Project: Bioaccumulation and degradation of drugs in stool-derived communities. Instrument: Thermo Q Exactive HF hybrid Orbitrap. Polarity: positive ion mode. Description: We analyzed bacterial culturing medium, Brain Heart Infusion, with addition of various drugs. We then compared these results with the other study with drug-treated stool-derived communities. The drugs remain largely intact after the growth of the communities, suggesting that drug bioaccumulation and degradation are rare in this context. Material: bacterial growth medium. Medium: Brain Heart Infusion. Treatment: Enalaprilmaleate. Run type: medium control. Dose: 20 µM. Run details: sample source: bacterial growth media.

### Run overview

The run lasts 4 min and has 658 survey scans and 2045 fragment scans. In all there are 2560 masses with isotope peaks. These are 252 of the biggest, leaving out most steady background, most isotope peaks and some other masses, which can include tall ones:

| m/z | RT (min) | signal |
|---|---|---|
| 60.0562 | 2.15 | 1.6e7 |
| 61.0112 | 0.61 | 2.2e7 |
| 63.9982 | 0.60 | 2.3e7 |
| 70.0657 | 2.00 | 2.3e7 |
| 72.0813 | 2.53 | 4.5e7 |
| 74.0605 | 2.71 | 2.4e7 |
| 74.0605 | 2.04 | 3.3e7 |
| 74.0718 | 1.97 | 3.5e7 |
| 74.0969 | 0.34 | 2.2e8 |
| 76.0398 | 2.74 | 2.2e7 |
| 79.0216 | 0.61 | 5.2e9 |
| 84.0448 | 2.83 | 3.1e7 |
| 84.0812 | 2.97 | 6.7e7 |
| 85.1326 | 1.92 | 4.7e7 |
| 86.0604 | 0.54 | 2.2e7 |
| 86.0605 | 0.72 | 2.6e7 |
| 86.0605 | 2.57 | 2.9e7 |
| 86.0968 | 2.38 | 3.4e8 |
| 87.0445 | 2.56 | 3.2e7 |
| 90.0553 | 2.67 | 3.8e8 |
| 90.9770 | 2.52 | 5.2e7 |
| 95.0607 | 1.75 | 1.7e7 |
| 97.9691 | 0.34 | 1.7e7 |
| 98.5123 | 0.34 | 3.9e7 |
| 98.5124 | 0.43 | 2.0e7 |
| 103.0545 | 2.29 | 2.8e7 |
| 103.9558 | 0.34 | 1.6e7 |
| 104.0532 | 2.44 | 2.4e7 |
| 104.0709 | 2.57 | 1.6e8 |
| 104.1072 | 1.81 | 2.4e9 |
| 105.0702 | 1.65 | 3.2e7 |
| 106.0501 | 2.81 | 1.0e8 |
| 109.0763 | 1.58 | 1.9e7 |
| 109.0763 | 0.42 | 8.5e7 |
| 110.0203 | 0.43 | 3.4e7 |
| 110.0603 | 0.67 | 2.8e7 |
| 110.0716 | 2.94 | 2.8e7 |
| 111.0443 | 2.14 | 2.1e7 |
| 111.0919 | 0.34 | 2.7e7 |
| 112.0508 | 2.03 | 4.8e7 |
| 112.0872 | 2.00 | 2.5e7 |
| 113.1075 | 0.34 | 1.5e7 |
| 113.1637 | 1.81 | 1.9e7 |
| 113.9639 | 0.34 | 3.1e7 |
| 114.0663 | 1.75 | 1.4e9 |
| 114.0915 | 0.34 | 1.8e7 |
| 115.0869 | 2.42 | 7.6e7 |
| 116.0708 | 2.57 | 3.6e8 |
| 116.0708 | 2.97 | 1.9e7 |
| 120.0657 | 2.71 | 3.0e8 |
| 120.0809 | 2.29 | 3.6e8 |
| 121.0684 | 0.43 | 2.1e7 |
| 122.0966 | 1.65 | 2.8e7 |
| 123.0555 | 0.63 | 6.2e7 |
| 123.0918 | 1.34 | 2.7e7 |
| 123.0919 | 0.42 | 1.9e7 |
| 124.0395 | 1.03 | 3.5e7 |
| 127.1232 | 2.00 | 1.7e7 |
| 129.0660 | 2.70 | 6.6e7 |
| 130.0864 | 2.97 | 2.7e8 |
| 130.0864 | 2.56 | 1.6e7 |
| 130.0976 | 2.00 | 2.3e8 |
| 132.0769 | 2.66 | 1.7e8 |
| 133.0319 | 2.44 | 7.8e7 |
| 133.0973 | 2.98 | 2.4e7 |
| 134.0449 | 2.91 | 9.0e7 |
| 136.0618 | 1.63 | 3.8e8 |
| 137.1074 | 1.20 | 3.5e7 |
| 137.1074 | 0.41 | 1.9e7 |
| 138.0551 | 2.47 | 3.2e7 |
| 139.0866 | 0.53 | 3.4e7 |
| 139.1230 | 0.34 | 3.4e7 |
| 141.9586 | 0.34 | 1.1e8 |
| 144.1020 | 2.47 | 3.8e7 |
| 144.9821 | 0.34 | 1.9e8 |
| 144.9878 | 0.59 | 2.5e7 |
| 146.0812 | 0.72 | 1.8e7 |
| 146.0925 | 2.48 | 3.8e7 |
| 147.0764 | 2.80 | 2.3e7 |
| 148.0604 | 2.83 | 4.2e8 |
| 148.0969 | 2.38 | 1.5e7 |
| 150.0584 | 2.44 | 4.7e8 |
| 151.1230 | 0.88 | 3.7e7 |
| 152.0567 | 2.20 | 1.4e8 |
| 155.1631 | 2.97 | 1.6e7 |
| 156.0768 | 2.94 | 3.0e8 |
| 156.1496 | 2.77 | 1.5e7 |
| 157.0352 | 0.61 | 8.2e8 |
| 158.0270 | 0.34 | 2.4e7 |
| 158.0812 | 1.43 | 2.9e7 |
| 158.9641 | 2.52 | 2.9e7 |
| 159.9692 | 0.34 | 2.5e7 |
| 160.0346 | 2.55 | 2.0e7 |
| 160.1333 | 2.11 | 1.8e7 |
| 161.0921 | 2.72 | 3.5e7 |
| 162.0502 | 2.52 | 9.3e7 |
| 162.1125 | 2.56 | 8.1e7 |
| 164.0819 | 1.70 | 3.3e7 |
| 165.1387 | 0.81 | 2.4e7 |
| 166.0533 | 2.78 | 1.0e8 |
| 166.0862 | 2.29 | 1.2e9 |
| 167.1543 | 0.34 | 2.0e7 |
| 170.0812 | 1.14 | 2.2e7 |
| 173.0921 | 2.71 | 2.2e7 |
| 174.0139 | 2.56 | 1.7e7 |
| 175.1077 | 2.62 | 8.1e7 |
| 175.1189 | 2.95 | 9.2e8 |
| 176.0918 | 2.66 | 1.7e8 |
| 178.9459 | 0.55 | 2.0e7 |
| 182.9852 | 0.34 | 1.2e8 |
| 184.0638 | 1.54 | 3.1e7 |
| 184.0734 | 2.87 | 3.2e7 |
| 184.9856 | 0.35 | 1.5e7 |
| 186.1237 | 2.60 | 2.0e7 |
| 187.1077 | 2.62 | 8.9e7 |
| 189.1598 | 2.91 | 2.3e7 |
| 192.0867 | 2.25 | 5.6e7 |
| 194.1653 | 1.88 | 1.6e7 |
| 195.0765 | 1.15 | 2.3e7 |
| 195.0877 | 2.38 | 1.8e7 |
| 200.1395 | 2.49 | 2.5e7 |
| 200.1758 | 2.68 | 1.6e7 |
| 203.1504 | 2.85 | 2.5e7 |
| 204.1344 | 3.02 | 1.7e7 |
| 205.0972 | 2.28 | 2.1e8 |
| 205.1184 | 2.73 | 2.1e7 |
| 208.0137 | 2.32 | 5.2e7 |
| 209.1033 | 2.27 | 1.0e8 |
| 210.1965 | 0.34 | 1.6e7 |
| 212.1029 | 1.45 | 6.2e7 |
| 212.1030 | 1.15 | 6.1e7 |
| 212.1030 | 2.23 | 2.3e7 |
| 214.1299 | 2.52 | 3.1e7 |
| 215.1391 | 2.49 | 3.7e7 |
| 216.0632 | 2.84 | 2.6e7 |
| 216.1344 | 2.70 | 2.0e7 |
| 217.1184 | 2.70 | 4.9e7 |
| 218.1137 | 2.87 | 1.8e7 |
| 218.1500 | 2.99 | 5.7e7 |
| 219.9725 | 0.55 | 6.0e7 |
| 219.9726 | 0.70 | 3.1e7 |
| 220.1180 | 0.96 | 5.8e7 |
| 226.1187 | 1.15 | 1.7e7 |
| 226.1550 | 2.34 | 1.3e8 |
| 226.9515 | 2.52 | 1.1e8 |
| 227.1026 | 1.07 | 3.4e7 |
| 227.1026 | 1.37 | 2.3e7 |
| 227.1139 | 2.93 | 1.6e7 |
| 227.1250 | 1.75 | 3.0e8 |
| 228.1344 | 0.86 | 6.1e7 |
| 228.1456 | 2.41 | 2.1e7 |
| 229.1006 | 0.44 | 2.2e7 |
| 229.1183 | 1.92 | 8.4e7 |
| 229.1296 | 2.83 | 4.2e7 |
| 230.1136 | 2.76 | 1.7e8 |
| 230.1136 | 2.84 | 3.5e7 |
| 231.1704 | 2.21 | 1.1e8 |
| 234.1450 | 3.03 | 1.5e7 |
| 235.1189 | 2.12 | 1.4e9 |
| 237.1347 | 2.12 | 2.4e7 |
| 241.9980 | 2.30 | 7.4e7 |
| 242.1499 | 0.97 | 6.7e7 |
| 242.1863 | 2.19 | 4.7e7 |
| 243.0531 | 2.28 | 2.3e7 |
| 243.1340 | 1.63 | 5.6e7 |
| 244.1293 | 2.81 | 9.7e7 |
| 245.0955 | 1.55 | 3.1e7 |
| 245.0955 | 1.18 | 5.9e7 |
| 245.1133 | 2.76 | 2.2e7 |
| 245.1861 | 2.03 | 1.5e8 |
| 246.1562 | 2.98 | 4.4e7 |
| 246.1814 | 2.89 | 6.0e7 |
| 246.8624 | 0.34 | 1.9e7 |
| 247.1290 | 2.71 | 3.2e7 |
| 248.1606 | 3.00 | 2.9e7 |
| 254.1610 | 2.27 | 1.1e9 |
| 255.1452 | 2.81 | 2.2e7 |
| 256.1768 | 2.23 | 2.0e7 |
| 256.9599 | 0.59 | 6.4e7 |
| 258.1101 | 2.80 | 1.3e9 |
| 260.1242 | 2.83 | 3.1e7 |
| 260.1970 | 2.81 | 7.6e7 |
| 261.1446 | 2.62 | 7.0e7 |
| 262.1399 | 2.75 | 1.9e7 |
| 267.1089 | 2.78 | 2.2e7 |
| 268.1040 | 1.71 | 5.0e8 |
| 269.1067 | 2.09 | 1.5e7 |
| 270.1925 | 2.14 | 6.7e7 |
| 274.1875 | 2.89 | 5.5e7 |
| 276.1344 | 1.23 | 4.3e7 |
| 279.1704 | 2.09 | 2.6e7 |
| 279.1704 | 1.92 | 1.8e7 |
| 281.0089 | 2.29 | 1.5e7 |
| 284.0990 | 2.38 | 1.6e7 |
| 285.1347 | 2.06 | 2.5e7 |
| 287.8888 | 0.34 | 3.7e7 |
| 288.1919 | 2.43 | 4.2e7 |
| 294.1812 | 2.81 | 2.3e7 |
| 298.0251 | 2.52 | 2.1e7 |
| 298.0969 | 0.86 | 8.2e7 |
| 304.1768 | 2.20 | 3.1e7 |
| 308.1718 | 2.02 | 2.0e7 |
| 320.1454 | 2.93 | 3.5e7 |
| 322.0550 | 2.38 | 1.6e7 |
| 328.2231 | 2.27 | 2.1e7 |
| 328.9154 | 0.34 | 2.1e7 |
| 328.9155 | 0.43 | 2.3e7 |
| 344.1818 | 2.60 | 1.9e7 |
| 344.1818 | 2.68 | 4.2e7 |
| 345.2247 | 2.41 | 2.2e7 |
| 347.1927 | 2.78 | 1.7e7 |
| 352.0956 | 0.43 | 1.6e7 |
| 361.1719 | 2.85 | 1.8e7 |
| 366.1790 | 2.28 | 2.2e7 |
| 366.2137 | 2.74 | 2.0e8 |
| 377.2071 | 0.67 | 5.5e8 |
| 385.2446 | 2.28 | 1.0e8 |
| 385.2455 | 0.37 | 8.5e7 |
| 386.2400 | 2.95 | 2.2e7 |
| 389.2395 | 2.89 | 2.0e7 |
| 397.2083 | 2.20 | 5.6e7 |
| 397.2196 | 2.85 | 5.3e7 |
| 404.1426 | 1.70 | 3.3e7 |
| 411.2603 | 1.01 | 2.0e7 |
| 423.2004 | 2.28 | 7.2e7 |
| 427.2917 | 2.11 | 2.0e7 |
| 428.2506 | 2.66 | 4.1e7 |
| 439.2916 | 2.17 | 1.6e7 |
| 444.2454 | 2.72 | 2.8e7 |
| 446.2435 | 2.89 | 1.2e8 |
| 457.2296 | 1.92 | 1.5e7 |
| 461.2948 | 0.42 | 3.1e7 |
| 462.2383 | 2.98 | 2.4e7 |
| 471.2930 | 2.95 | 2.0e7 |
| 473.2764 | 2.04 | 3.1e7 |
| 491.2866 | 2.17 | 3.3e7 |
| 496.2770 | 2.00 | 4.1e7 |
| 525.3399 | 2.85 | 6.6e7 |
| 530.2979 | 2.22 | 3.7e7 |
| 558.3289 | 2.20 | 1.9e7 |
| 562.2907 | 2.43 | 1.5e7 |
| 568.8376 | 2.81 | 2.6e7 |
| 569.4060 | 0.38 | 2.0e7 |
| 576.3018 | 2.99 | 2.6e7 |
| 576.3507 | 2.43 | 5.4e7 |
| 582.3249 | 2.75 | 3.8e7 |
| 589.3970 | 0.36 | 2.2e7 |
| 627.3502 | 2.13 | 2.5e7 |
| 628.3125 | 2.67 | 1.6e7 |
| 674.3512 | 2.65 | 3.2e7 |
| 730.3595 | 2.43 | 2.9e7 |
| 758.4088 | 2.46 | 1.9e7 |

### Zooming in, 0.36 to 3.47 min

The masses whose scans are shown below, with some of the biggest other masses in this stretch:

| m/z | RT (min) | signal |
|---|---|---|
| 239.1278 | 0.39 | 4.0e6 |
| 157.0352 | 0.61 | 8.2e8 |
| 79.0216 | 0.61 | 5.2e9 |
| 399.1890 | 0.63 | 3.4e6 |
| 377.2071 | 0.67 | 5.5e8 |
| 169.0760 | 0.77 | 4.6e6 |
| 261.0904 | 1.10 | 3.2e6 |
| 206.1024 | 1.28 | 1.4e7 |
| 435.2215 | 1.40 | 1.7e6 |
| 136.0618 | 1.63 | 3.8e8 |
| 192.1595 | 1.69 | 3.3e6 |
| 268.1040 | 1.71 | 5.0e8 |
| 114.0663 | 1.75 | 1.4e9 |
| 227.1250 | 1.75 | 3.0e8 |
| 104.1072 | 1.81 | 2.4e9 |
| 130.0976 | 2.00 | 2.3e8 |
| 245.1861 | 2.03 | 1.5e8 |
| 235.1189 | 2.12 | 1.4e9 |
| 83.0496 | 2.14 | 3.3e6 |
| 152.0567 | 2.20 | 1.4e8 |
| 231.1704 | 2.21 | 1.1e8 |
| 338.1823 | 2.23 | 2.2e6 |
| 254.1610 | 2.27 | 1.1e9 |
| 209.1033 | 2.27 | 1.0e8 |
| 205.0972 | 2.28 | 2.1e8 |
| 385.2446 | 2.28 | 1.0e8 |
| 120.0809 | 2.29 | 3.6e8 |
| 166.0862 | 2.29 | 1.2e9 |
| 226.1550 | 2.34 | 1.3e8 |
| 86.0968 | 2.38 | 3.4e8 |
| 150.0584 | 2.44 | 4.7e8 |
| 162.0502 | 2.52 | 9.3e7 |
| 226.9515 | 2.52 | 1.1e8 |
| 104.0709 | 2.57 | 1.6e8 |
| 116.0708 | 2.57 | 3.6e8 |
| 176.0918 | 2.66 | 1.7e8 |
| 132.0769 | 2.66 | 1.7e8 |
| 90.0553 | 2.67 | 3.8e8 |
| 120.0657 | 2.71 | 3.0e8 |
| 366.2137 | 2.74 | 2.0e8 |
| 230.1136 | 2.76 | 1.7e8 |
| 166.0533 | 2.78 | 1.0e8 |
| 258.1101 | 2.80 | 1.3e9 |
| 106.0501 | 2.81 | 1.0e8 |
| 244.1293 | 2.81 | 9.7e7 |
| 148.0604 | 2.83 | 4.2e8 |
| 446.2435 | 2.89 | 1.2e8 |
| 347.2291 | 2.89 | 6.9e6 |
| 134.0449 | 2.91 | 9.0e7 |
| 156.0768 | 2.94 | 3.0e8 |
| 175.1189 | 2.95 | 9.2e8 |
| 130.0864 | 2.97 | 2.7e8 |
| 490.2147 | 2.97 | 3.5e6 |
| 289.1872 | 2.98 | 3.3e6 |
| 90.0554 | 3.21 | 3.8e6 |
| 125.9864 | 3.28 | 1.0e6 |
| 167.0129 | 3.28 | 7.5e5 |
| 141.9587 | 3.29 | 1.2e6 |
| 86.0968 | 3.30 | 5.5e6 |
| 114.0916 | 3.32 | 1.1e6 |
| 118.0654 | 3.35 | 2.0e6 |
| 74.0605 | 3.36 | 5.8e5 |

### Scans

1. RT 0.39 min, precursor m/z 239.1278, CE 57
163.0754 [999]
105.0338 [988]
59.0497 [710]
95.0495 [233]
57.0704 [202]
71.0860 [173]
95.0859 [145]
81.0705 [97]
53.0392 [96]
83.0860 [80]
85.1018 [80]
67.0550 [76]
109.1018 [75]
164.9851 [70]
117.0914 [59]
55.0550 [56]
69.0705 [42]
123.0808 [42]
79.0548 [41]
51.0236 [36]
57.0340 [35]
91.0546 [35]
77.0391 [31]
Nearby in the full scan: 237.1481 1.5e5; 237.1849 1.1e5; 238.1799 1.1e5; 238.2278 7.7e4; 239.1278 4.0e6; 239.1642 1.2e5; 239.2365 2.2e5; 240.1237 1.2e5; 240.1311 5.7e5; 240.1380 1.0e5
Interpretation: C13H19O4+; most likely C13H18O4 as [M+H]+. No structure assigned.
Assigned peaks:
  53.0392 = C4H5+ (C9H14O4 lost)
  55.0550 = C4H7+ (C9H12O4 lost)
  57.0704 = C4H9+ (C9H10O4 lost)
  59.0497 = C3H7O+ (C10H12O3 lost)
  67.0550 = C5H7+ (C8H12O4 lost)
  69.0705 = C5H9+ (C8H10O4 lost)
  71.0860 = C5H11+ (C8H8O4 lost)
  79.0548 = C6H7+ (C7H12O4 lost)
  81.0705 = C6H9+ (C7H10O4 lost)
  83.0860 = C6H11+ (C7H8O4 lost)
  85.1018 = C6H13+ (C7H6O4 lost)
  95.0495 = C6H7O+ (C7H12O3 lost)
  95.0859 = C7H11+ (C6H8O4 lost)
  105.0338 = C7H5O+ (C6H14O3 lost)
  109.1018 = C8H13+ (C5H6O4 lost)
  117.0914 = C6H13O2+ (C7H6O2 lost)
  123.0808 = C8H11O+ (C5H8O3 lost)
  163.0754 = C10H11O2+ (C3H8O2 lost)

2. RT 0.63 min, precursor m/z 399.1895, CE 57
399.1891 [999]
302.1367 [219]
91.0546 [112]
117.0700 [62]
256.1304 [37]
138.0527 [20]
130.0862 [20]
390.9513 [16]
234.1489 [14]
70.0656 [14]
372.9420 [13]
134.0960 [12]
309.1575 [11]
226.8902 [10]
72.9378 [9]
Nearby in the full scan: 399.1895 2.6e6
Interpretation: Formula C20H28N2O5, ion [M+Na]+. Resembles Enalapril (CCOC(=O)C(CCc1ccccc1)NC(C)C(=O)N1CCCC1C(=O)O) but not peak for peak; possibly an isomer.
Assigned peaks:
  91.0546 = C7H7+
  117.0700 = C9H9+
  130.0862 = C6H12NO2+
  134.0960 = C9H12N+
  138.0527 = C5H9NNaO2+
  234.1489 = C14H20NO2+ (C6H8NNaO3 lost)
  256.1304 = C13H20O5+•
  302.1367 = C15H21NNaO4+ (C5H7NO lost)
  399.1891 = precursor

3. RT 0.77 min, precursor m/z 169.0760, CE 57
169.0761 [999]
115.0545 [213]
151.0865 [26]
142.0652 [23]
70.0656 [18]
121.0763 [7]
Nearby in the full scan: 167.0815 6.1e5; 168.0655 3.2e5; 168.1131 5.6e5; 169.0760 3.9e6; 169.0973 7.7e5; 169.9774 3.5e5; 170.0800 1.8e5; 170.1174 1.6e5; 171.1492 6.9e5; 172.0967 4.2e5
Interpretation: Putatively Norharman (C11H8N2, [M+H]+): c1ccc2c(c1)[nH]c1cnccc12.
Assigned peaks:
  115.0545 = C9H7+ (C2H2N2 lost)
  142.0652 = C10H8N+ (HCN lost)
  169.0761 = precursor

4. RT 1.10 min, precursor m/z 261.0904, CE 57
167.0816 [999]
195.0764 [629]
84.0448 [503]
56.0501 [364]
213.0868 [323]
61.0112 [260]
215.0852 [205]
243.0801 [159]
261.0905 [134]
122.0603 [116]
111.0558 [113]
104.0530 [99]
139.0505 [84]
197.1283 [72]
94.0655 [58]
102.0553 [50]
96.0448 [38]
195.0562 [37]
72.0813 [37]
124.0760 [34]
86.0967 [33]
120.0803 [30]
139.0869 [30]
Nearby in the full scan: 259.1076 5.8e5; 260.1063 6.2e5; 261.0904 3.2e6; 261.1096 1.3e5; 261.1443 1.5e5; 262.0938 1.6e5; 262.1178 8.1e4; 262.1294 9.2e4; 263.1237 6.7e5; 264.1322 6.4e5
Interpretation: C10H17N2O4S+; most likely C10H16N2O4S as [M+H]+. No structure assigned.
Chance of each structure for C10H16N2O4S [M+H]+:
  CSCCC1NC(=O)C(CCC(=O)O)NC1=O (in silico) 0.17
  none of these 0.83
Assigned peaks:
  56.0501 = C3H6N+
  61.0112 = C2H5S+
  84.0448 = C4H6NO+ (C6H11NO3S lost)
  94.0655 = C6H8N+ (C4H9NO4S lost)
  102.0553 = C4H8NO2+ (C6H9NO2S lost)
  104.0530 = C4H10NS+ (C6H7NO4 lost)
  111.0558 = C5H7N2O+ (C5H10O3S lost)
  122.0603 = C7H8NO+ (C3H9NO3S lost)
  139.0505 = C6H7N2O2+ (C4H10O2S lost)
  167.0816 = C8H11N2O2+ (C2H6O2S lost)
  195.0764 = C9H11N2O3+
  197.1283 = C10H17N2O2+ (O2S lost)
  213.0868 = C9H13N2O4+ (CH4S lost)
  215.0852 = C9H15N2O2S+ (CH2O2 lost)
  243.0801 = C10H15N2O3S+ (H2O lost)
  261.0905 = precursor

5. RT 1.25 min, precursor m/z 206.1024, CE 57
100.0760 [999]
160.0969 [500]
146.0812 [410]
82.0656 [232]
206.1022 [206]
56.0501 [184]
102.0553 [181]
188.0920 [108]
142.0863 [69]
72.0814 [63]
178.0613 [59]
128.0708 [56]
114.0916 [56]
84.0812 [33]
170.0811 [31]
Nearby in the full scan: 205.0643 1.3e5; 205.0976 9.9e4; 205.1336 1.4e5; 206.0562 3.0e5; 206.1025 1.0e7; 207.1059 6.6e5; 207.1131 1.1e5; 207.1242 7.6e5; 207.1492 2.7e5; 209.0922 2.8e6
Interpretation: C8H16NO5+; most likely C8H15NO5 as [M+H]+. No structure assigned.
Chance of each structure for C8H15NO5 [M+H]+:
  COC(=O)C(C)NC(C(=O)O)C(C)O (in silico) 0.07
  CC(CC(=O)O)NC(C(=O)O)C(C)O (in silico) 0.03
  none of these 0.90
Assigned peaks:
  56.0501 = C3H6N+ (C5H10O5 lost)
  72.0814 = C4H10N+ (C4H6O5 lost)
  82.0656 = C5H8N+ (C3H8O5 lost)
  100.0760 = C5H10NO+ (C3H6O4 lost)
  102.0553 = C4H8NO2+ (C4H8O3 lost)
  114.0916 = C6H12NO+ (C2H4O4 lost)
  128.0708 = C6H10NO2+ (C2H6O3 lost)
  142.0863 = C7H12NO2+ (CH2O2 + H2O lost)
  146.0812 = C6H12NO3+ (C2H4O2 lost)
  160.0969 = C7H14NO3+ (CH2O2 lost)
  188.0920 = C8H14NO4+ (H2O lost)
  206.1022 = precursor

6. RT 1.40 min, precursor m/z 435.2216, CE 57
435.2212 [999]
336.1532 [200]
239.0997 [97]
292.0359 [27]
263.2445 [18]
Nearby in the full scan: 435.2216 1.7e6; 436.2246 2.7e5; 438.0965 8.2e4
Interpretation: C19H32N4NaO6+; most likely C19H32N4O6 as [M+Na]+. No structure assigned. Class: Polypeptides. This ion alone may not settle the call.
Assigned peaks:
  239.0997 = C6H15N4O6+ (C13H17Na lost)
  336.1532 = C14H23N3NaO5+ (C5H9NO lost)
  435.2212 = precursor

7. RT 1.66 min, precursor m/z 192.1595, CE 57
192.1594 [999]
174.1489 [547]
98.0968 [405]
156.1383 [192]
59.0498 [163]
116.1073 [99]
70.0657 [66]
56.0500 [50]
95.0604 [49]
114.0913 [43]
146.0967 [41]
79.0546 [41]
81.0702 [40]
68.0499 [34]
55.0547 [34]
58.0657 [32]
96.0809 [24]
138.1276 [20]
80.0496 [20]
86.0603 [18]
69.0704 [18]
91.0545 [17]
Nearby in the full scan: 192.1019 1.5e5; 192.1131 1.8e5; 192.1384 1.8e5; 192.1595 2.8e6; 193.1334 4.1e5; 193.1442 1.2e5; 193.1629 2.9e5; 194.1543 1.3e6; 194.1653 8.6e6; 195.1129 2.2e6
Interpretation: Tentative: Triisopropanolamine (C9H21NO3, [M+H]+), C(C(C)O)N(CC(C)O)CC(C)O, or a close isomer.
Assigned peaks:
  55.0547 = C4H7+
  56.0500 = C3H6N+
  58.0657 = C3H8N+ (C6H14O3 lost)
  59.0498 = C3H7O+ (C6H15NO2 lost)
  68.0499 = C4H6N+
  69.0704 = C5H9+
  70.0657 = C4H8N+
  79.0546 = C6H7+
  81.0702 = C6H9+
  96.0809 = C6H10N+
  98.0968 = C6H12N+
  114.0913 = C6H12NO+
  116.1073 = C6H14NO+ (C3H8O2 lost)
  138.1276 = C9H16N+ (3 H2O lost)
  156.1383 = C9H18NO+ (2 H2O lost)
  174.1489 = C9H20NO2+ (H2O lost)
  192.1594 = precursor

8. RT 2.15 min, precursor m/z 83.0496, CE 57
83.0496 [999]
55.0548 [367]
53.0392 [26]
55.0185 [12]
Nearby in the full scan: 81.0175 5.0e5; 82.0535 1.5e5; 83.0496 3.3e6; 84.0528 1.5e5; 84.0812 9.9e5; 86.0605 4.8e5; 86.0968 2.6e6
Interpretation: The ion is C5H7O+.
Assigned peaks:
  53.0392 = C4H5+ (CH2O lost)
  55.0548 = C4H7+ (CO lost)
  83.0496 = precursor

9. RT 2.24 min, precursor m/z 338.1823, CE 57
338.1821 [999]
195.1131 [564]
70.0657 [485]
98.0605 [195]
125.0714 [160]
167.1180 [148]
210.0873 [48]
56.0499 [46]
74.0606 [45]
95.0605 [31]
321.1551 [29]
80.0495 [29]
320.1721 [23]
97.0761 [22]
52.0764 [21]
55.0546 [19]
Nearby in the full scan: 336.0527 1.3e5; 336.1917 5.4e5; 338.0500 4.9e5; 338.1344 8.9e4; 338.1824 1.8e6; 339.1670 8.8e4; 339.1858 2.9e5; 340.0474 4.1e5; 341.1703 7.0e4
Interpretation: Best ion formula, uncertain: C15H24N5O4+.
Assigned peaks:
  56.0499 = C3H6N+
  70.0657 = C4H8N+
  74.0606 = C3H8NO+
  80.0495 = C5H6N+
  95.0605 = C5H7N2+
  98.0605 = C5H8NO+
  125.0714 = C6H9N2O+
  167.1180 = C9H15N2O+ (C6H9N3O3 lost)
  195.1131 = C10H15N2O2+ (C5H9N3O2 lost)
  210.0873 = C9H12N3O3+ (C6H12N2O lost)
  320.1721 = C15H22N5O3+ (H2O lost)
  338.1821 = precursor

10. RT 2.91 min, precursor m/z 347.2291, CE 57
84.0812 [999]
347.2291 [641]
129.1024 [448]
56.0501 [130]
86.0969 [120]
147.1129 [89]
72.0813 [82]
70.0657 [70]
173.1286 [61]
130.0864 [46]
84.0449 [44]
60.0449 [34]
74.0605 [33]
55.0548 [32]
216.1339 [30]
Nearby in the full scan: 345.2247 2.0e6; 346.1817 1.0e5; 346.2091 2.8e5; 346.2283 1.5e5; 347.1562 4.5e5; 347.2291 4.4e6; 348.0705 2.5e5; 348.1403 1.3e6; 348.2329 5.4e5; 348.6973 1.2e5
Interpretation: C15H31N4O5+; most likely C15H30N4O5 as [M+H]+. No structure assigned. Class: Polypeptides.
Chance of each structure for C15H30N4O5 [M+H]+:
  threonylvalyllysine, CC(C)C(NC(=O)C(N)C(C)O)C(=O)NC(CCCCN)C(=O)O 0.49
  none of these 0.51
Assigned peaks:
  56.0501 = C3H6N+
  70.0657 = C4H8N+
  72.0813 = C4H10N+
  84.0449 = C4H6NO+
  84.0812 = C5H10N+
  86.0969 = C5H12N+
  129.1024 = C6H13N2O+
  130.0864 = C6H12NO2+
  147.1129 = C6H15N2O2+
  173.1286 = C8H17N2O2+ (C7H14N2O3 lost)
  347.2291 = precursor

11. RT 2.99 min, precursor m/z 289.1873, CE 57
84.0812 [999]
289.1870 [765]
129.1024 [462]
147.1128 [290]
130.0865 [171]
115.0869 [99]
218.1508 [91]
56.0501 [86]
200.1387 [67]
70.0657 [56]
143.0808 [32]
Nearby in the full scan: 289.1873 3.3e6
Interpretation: C12H25N4O4+; most likely C12H24N4O4 as [M+H]+. No structure assigned.
Chance of each structure for C12H24N4O4 [M+H]+:
  alanylalanyllysine, CC(N)C(=O)NC(C)C(=O)NC(CCCCN)C(=O)O 0.42
  none of these 0.58
Assigned peaks:
  56.0501 = C3H6N+
  70.0657 = C4H8N+
  84.0812 = C5H10N+
  115.0869 = C5H11N2O+ (C7H14N2O3 lost)
  129.1024 = C6H13N2O+ (C6H12N2O3 lost)
  130.0865 = C6H12NO2+ (C6H13N3O2 lost)
  147.1128 = C6H15N2O2+ (C6H10N2O2 lost)
  218.1508 = C9H20N3O3+ (C3H5NO lost)
  289.1870 = precursor

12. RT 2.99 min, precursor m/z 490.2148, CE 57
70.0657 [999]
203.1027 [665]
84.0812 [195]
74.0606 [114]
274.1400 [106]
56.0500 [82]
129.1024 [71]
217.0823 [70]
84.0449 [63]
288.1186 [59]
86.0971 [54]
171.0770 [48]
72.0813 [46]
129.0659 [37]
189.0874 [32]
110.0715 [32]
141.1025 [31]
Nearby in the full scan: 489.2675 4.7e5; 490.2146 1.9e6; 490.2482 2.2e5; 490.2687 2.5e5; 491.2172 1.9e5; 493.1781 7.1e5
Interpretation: C19H32N5O10+; most likely C19H31N5O10 as [M+H]+. No structure assigned.
Assigned peaks:
  56.0500 = C3H6N+
  70.0657 = C4H8N+
  72.0813 = C4H10N+
  74.0606 = C3H8NO+
  84.0449 = C4H6NO+
  84.0812 = C5H10N+
  86.0971 = C5H12N+
  129.1024 = C6H13N2O+
  171.0770 = C7H11N2O3+
  203.1027 = C8H15N2O4+
  217.0823 = C8H13N2O5+
  274.1400 = C11H20N3O5+

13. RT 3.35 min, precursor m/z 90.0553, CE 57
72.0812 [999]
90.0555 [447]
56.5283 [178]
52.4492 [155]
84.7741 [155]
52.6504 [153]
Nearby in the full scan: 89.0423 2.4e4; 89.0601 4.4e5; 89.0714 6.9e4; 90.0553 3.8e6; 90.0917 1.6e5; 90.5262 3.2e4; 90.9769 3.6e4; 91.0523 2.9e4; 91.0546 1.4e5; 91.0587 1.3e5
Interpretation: The ion is C3H8NO2+. A better scan would help confirm this. Some main peaks are unassigned, so the spectrum may be mixed.

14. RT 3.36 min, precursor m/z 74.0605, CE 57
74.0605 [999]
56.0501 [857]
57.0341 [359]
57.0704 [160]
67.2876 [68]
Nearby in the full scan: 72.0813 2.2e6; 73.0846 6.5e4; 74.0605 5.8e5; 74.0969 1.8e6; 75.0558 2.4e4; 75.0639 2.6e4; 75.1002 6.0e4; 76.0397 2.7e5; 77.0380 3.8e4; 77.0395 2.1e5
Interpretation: Best ion formula, uncertain: C3H8NO+. The spectrum may be mixed.
Chance of each structure for C3H7NO [M+H]+:
  2-aminoprop-2-en-1-ol, C=C(N)CO 0.15
  N-Methylacetamide, CNC(C)=O 0.11
  Propanamide, CCC(N)=O 0.09
  3-aminoprop-2-en-1-ol, NC=CCO 0.08
  Aminoacetone, CC(=O)CN 0.07
  none of these 0.50
Assigned peaks:
  56.0501 = C3H6N+ (H2O lost)
  57.0341 = C3H5O+ (NH3 lost)
  74.0605 = precursor

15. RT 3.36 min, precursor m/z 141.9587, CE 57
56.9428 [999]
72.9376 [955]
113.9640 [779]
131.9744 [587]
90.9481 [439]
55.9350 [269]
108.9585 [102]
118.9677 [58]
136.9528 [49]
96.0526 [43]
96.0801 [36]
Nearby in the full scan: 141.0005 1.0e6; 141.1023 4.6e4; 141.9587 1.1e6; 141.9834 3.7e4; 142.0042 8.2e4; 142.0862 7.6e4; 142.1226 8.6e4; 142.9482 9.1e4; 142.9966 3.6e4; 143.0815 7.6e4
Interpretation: Likely inorganic or metal-containing ion.

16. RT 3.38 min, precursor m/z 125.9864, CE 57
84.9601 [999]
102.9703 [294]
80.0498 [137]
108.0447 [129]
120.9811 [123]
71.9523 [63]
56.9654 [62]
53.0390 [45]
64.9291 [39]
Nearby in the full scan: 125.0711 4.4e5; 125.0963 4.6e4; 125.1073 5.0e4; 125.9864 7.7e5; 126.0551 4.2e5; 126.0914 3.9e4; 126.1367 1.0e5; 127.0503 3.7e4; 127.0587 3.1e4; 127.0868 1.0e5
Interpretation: Probably not a sample metabolite as such: calcium adduct ion, CaC3H4NO2+.

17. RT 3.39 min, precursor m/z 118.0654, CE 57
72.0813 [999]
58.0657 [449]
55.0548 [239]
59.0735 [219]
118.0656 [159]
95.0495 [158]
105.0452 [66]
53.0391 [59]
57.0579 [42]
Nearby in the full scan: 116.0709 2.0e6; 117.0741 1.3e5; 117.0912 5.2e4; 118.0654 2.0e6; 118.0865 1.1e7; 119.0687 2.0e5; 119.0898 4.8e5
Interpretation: The ion is C8H8N+. The spectrum may be mixed.

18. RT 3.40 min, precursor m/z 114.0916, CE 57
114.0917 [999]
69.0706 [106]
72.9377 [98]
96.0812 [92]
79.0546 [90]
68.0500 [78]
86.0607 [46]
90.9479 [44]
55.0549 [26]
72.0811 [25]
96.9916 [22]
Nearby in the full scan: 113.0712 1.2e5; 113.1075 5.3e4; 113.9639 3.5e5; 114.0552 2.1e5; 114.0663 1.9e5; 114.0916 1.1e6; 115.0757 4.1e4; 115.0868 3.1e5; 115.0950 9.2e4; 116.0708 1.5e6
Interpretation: Tentatively Caprolactam, OC1=NCCCCC1 (C6H11NO, [M+H]+).
Chance of each structure:
  Caprolactam, OC1=NCCCCC1 as [M+H]+ 0.66
  Aminocaproic acid, NCCCCCC(=O)O as [M+H-H2O]+ 0.04
  none of these 0.30
Assigned peaks:
  55.0549 = C4H7+ (C2H5NO lost)
  68.0500 = C4H6N+ (C2H6O lost)
  69.0706 = C5H9+ (CH3NO lost)
  72.0811 = C4H10N+ (C2H2O lost)
  79.0546 = C6H7+ (H2O + NH3 lost)
  86.0607 = C4H8NO+ (C2H4 lost)
  96.0812 = C6H10N+ (H2O lost)
  114.0917 = precursor

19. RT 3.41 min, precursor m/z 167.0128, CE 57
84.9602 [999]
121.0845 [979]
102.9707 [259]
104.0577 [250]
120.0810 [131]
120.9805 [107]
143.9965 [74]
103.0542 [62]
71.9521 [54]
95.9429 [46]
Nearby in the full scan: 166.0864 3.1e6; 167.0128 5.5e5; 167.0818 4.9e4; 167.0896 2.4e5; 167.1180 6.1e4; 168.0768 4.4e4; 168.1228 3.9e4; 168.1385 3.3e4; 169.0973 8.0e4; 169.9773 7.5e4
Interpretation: Likely inorganic or metal-containing ion. A better scan would help confirm this.

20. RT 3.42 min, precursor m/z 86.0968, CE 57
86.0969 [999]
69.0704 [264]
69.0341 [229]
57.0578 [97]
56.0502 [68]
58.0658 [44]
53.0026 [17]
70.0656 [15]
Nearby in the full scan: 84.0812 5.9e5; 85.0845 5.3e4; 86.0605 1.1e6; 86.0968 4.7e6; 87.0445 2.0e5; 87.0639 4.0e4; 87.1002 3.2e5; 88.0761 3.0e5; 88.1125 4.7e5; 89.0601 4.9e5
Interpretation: C5H12N+; most likely C5H11N as [M+H]+. No structure assigned.
Chance of each structure for C5H11N [M+H]+:
  pentan-2-imine, CCCC(C)=N 0.15
  Piperidine, C1CCNCC1 0.10
  none of these 0.75
Assigned peaks:
  56.0502 = C3H6N+ (C2H6 lost)
  58.0658 = C3H8N+ (C2H4 lost)
  69.0704 = C5H9+ (NH3 lost)
  70.0656 = C4H8N+ (CH4 lost)
  86.0969 = precursor

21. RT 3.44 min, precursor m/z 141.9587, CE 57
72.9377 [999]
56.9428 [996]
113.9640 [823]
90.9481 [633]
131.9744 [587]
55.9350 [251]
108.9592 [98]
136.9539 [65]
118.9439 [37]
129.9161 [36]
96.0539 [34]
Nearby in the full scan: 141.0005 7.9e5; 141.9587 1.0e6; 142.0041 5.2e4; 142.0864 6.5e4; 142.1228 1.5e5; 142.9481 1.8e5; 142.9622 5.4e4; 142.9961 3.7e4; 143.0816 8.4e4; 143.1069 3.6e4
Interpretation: Likely inorganic or metal-containing ion.

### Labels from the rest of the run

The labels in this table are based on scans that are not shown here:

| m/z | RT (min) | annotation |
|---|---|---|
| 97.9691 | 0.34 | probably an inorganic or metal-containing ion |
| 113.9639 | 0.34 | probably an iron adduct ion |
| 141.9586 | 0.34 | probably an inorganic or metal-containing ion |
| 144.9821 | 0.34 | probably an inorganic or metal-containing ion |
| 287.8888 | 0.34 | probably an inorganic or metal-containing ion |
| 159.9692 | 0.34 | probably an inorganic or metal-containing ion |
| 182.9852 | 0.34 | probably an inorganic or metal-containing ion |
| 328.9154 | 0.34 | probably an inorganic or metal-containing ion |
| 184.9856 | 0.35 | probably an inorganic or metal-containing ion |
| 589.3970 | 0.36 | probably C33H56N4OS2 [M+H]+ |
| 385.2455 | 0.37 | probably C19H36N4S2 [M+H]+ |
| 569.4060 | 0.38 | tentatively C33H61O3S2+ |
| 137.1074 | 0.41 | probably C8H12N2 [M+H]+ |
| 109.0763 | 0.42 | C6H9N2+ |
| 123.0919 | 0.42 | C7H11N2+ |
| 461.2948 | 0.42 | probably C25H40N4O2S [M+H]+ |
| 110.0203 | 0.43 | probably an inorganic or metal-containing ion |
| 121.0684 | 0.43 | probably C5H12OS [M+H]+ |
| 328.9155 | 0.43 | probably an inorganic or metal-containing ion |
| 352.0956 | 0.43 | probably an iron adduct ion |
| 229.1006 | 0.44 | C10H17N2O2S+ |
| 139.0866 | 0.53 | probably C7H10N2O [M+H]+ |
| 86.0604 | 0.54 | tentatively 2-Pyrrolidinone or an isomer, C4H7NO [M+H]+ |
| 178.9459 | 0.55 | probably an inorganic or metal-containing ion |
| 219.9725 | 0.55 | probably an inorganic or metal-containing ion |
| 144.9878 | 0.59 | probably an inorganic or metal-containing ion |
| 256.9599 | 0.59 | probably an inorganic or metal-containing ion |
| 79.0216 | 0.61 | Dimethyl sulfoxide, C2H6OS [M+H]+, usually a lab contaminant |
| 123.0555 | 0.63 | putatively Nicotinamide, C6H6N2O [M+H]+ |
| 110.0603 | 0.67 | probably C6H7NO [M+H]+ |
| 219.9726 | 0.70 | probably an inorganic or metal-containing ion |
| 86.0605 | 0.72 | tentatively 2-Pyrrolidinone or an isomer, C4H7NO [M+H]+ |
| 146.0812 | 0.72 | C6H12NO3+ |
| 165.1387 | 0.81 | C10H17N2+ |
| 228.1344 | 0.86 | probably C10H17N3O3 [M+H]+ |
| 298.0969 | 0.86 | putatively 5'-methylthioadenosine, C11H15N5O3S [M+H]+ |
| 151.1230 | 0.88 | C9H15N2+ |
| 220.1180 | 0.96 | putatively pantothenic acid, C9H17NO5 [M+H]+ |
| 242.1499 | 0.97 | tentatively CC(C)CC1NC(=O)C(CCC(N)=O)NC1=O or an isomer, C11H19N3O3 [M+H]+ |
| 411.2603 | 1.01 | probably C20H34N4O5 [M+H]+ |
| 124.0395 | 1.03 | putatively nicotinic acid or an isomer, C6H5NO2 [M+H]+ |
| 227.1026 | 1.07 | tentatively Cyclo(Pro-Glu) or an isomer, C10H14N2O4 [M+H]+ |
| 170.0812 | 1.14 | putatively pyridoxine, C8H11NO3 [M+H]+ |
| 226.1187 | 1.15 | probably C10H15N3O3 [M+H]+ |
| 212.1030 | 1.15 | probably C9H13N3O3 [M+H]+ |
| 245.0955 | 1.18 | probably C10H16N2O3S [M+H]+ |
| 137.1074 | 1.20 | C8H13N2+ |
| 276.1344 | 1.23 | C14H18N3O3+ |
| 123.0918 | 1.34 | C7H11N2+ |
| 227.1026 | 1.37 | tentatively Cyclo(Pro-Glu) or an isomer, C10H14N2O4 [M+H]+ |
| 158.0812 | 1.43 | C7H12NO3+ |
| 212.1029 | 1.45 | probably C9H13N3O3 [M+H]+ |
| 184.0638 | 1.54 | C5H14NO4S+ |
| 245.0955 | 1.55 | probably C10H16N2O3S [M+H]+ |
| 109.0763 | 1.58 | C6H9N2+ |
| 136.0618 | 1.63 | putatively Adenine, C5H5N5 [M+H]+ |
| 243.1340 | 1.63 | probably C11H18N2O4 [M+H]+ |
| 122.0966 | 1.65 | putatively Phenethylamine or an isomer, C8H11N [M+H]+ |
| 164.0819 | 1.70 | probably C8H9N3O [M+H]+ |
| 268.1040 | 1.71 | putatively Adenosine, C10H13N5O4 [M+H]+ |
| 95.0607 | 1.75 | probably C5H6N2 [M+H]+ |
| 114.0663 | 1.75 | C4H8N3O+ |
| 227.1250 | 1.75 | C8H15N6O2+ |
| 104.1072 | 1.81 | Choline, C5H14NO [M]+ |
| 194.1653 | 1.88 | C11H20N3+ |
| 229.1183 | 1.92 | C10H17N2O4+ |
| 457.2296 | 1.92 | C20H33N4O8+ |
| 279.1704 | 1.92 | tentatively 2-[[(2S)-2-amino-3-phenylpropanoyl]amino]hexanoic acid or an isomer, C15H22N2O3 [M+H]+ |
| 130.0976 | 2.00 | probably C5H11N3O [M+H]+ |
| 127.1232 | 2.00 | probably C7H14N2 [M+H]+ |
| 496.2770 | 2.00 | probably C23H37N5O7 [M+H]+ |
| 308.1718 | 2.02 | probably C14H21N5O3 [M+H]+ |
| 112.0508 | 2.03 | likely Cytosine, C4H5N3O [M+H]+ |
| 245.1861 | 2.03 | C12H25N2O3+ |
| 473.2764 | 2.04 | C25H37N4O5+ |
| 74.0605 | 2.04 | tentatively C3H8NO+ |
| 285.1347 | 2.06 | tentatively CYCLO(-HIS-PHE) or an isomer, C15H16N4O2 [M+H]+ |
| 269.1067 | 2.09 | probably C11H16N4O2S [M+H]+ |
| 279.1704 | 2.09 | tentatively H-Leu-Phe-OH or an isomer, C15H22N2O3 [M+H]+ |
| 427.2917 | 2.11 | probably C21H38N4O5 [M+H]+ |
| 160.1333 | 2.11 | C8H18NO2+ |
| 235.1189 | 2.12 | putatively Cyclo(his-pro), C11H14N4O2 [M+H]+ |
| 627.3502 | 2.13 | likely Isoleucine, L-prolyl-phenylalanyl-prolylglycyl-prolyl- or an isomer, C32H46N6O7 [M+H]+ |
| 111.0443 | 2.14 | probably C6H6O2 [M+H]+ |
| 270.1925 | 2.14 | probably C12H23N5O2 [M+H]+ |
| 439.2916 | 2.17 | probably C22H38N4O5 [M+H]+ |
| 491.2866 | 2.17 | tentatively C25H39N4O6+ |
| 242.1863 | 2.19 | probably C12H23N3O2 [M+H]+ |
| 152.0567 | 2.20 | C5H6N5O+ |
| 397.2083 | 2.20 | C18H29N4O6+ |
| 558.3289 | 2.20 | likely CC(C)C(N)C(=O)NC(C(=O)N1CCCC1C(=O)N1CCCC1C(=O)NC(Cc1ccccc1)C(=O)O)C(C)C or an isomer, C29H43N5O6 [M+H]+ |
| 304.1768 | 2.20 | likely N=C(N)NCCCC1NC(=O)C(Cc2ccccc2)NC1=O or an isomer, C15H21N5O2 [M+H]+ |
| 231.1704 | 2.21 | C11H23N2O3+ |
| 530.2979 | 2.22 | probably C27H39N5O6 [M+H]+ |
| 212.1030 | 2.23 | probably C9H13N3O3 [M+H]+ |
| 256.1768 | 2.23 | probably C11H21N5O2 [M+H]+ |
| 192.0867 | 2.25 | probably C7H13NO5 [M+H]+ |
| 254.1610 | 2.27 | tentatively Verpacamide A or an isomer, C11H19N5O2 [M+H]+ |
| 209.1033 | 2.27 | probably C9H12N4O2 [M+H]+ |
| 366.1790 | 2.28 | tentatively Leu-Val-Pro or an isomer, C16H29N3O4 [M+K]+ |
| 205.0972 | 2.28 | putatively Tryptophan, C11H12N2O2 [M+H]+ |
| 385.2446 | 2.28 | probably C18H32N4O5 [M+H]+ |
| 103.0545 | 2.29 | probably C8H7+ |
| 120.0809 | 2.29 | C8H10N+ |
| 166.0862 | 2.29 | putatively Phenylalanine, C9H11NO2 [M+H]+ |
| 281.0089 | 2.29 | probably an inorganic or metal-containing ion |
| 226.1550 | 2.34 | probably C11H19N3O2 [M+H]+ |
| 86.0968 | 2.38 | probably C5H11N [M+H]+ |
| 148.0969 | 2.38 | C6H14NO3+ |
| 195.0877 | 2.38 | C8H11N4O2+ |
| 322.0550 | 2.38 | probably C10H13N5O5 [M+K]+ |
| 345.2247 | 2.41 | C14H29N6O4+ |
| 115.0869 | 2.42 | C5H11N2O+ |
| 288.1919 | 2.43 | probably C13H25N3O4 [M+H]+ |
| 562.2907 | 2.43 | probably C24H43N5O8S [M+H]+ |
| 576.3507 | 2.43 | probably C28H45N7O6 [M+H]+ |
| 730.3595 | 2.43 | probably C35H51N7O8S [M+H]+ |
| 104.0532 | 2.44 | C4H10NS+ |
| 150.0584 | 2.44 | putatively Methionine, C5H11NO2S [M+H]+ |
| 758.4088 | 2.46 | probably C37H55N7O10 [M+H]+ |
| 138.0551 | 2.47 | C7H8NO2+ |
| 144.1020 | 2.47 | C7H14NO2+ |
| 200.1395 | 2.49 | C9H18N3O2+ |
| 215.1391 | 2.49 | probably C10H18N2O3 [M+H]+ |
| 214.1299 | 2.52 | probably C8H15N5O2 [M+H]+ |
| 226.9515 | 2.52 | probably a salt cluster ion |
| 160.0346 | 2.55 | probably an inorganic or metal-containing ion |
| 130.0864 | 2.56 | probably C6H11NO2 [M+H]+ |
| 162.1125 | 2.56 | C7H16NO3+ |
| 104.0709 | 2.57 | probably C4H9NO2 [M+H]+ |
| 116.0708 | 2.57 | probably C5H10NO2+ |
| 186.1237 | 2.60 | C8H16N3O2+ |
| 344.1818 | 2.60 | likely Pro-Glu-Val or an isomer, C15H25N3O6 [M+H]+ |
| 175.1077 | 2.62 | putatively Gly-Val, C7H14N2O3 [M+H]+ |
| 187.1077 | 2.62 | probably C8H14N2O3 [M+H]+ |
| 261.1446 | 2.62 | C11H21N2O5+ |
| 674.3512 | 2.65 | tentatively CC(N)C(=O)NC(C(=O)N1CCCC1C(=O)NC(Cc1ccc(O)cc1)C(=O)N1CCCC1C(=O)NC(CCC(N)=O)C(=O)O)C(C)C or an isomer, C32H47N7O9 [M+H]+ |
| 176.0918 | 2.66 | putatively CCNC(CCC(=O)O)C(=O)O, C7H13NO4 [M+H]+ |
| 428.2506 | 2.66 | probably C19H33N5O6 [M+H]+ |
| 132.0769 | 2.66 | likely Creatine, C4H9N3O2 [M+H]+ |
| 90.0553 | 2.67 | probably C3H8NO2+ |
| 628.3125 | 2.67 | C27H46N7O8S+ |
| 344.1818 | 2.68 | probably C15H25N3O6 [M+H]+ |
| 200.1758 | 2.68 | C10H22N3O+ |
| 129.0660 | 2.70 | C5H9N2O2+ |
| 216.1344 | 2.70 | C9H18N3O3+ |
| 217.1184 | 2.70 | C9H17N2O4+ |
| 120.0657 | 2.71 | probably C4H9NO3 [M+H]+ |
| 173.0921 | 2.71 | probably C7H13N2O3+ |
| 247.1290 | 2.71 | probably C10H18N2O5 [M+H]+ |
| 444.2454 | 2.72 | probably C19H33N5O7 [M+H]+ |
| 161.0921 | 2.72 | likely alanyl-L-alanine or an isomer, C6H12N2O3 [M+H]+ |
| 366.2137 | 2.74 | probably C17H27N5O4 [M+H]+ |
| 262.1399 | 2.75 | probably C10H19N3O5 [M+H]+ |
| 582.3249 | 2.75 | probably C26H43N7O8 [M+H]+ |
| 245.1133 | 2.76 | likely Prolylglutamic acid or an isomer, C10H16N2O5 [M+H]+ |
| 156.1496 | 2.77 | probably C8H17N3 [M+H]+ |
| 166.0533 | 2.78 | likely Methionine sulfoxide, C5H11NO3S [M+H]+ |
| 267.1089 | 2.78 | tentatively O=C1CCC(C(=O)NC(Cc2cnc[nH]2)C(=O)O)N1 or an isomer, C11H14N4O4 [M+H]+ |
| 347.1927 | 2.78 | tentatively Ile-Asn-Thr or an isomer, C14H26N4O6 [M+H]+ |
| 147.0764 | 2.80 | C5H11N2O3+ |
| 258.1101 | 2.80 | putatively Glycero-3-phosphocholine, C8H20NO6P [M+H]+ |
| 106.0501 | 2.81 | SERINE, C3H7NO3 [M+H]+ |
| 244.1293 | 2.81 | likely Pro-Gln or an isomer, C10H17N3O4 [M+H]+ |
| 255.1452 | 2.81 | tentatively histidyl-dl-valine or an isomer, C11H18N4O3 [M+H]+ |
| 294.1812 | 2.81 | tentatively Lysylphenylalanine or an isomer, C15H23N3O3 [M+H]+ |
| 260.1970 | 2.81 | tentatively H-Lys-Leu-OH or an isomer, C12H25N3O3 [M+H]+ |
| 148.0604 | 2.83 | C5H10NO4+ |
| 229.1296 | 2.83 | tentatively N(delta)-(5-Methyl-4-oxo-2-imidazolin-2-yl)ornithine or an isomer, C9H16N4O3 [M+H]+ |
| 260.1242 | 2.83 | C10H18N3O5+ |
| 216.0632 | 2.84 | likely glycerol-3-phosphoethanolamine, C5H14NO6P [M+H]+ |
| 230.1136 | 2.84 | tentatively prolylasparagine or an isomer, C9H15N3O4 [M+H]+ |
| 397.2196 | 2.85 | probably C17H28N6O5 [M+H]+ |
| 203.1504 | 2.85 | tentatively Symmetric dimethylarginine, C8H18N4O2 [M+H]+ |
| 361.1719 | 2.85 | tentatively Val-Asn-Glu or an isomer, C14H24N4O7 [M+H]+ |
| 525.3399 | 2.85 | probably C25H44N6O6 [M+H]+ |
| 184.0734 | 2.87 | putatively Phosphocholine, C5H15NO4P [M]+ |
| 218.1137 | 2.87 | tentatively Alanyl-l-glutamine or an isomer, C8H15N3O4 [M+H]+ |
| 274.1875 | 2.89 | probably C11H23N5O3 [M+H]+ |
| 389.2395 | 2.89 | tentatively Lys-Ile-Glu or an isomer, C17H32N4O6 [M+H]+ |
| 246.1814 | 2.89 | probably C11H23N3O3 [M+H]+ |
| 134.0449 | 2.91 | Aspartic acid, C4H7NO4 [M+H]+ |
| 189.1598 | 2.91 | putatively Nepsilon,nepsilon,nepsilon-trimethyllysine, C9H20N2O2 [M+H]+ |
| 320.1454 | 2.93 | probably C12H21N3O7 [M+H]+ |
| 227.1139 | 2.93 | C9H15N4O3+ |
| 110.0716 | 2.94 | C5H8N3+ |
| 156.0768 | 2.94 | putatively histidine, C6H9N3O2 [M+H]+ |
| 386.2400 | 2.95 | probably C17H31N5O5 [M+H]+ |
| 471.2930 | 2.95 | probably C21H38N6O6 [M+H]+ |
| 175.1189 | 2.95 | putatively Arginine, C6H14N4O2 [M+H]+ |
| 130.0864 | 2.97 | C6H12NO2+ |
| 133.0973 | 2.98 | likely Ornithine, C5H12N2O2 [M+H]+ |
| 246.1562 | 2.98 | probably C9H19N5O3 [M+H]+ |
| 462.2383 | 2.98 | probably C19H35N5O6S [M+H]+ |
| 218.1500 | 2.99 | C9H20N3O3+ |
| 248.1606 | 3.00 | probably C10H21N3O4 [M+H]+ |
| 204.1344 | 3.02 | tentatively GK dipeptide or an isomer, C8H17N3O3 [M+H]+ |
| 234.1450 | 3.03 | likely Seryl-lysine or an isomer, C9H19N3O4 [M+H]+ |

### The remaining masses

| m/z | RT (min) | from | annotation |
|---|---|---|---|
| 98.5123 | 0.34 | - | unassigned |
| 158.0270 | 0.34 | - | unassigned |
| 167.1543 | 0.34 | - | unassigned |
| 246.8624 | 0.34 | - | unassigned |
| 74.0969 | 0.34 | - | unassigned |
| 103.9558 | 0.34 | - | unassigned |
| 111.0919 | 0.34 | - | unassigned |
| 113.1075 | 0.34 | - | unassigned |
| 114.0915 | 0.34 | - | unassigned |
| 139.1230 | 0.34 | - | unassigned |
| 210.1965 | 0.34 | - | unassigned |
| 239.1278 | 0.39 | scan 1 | probably C13H18O4 [M+H]+ |
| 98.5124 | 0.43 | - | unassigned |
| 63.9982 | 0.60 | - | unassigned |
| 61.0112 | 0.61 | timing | probably [M+H-H2O]+ of the molecule that gives 79.0216 (Dimethyl sulfoxide), usually a lab contaminant |
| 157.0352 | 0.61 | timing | probably [2M+H]+ of the molecule that gives 79.0216 (Dimethyl sulfoxide), usually a lab contaminant |
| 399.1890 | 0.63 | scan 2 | tentatively Enalapril or an isomer, C20H28N2O5 [M+Na]+ |
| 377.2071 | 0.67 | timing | probably [M+H]+ of the molecule that gives 399.1890 (tentatively Enalapril or an isomer) |
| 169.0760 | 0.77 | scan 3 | putatively Norharman, C11H8N2 [M+H]+ |
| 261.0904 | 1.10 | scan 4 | probably C10H16N2O4S [M+H]+ |
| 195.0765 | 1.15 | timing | probably [M+H-NH3]+ of the molecule that gives 212.1030 (C9H13N3O3) |
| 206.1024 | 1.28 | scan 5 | probably C8H15NO5 [M+H]+ |
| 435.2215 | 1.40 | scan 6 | probably C19H32N4O6 [M+Na]+ |
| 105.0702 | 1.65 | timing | probably [M+H-NH3]+ of the molecule that gives 122.0966 (putatively Phenethylamine or an isomer) |
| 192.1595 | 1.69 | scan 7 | tentatively Triisopropanolamine or an isomer, C9H21NO3 [M+H]+, usually a lab contaminant |
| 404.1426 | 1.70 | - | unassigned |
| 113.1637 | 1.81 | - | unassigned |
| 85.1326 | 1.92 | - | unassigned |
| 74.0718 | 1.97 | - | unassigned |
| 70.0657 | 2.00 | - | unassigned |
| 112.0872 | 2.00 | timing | probably [M+H-H2O]+ of the molecule that gives 130.0976 (C5H11N3O) |
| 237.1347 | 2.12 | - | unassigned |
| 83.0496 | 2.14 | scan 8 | C5H7O+ |
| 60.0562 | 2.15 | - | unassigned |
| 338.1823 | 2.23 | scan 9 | tentatively C15H24N5O4+ |
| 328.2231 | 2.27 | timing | probably [M+H]+ of the molecule that gives 366.1790 (tentatively Leu-Val-Pro or an isomer) |
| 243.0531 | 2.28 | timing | probably [M+K]+ of the molecule that gives 205.0972 (putatively Tryptophan) |
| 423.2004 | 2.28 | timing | probably [M+K]+ of the molecule that gives 385.2446 (C18H32N4O5) |
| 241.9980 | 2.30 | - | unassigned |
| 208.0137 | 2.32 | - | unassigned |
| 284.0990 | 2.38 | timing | probably [M+H]+ of the molecule that gives 322.0550 (C10H13N5O5) |
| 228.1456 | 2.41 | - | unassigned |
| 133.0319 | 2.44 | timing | probably [M+H-NH3]+ of the molecule that gives 150.0584 (putatively Methionine) |
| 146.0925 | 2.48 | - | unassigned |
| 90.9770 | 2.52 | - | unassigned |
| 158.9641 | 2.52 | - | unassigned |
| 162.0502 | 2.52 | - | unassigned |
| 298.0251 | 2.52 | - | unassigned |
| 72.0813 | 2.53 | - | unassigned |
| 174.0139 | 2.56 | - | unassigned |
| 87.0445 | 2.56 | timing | probably [M+H-NH3]+ of the molecule that gives 104.0709 (C4H9NO2) |
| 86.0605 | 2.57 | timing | probably [M+H-H2O]+ of the molecule that gives 104.0709 (C4H9NO2) |
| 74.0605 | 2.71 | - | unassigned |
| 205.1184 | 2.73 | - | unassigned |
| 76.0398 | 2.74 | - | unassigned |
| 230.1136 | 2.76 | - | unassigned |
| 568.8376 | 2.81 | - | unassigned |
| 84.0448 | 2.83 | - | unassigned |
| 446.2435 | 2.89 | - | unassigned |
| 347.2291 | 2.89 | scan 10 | probably C15H30N4O5 [M+H]+ |
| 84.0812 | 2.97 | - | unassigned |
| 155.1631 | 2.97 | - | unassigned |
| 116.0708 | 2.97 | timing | probably [M+H-NH3]+ of the molecule that gives 133.0973 (likely Ornithine) |
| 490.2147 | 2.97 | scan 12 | probably C19H31N5O10 [M+H]+ |
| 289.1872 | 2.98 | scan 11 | probably C12H24N4O4 [M+H]+ |
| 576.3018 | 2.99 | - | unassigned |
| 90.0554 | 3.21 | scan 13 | probably C3H8NO2+ (the spectrum may be mixed) |
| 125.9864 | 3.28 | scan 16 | probably a calcium adduct ion |
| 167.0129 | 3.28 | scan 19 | probably an inorganic or metal-containing ion |
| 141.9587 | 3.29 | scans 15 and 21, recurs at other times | probably an inorganic or metal-containing ion (perhaps background, or a peak's tail) |
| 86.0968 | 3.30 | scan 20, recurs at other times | probably C5H11N [M+H]+ (perhaps background, or a peak's tail) |
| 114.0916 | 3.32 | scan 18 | tentatively Caprolactam, C6H11NO [M+H]+, usually a lab contaminant |
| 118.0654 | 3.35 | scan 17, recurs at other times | probably C8H8N+ (the spectrum may be mixed) (perhaps background, or a peak's tail) |
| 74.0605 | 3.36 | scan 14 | tentatively C3H8NO+ (the spectrum may be mixed) |

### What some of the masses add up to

- At 0.61 min, 3 masses probably come from one molecule, Dimethyl sulfoxide (C2H6OS), usually a lab contaminant: 79.0216 [M+H]+, 61.0112 [M+H-H2O]+ and 157.0352 [2M+H]+.
- At 0.63 min, 2 masses probably come from one molecule, tentatively Enalapril or an isomer (C20H28N2O5): 399.1890 [M+Na]+ and 377.2071 [M+H]+.
- At 1.15 min, 2 masses probably come from one molecule, C9H13N3O3: 212.1030 [M+H]+ and 195.0765 [M+H-NH3]+.
- At 1.65 min, 2 masses probably come from one molecule, putatively Phenethylamine or an isomer (C8H11N): 122.0966 [M+H]+ and 105.0702 [M+H-NH3]+.
- At 2.00 min, 2 masses probably come from one molecule, C5H11N3O: 130.0976 [M+H]+ and 112.0872 [M+H-H2O]+.
- At 2.28 min, 2 masses probably come from one molecule, tentatively Leu-Val-Pro or an isomer (C16H29N3O4): 366.1790 [M+K]+ and 328.2231 [M+H]+.
- At 2.28 min, 2 masses probably come from one molecule, putatively Tryptophan (C11H12N2O2): 205.0972 [M+H]+ and 243.0531 [M+K]+.
- At 2.28 min, 2 masses probably come from one molecule, C18H32N4O5: 385.2446 [M+H]+ and 423.2004 [M+K]+.
- At 2.38 min, 2 masses probably come from one molecule, C10H13N5O5: 322.0550 [M+K]+ and 284.0990 [M+H]+.
- At 2.44 min, 2 masses probably come from one molecule, putatively Methionine (C5H11NO2S): 150.0584 [M+H]+ and 133.0319 [M+H-NH3]+.
- At 2.57 min, 3 masses probably come from one molecule, C4H9NO2: 104.0709 [M+H]+, 86.0605 [M+H-H2O]+ and 87.0445 [M+H-NH3]+.
- At 2.98 min, 2 masses probably come from one molecule, likely Ornithine (C5H12N2O2): 133.0973 [M+H]+ and 116.0708 [M+H-NH3]+.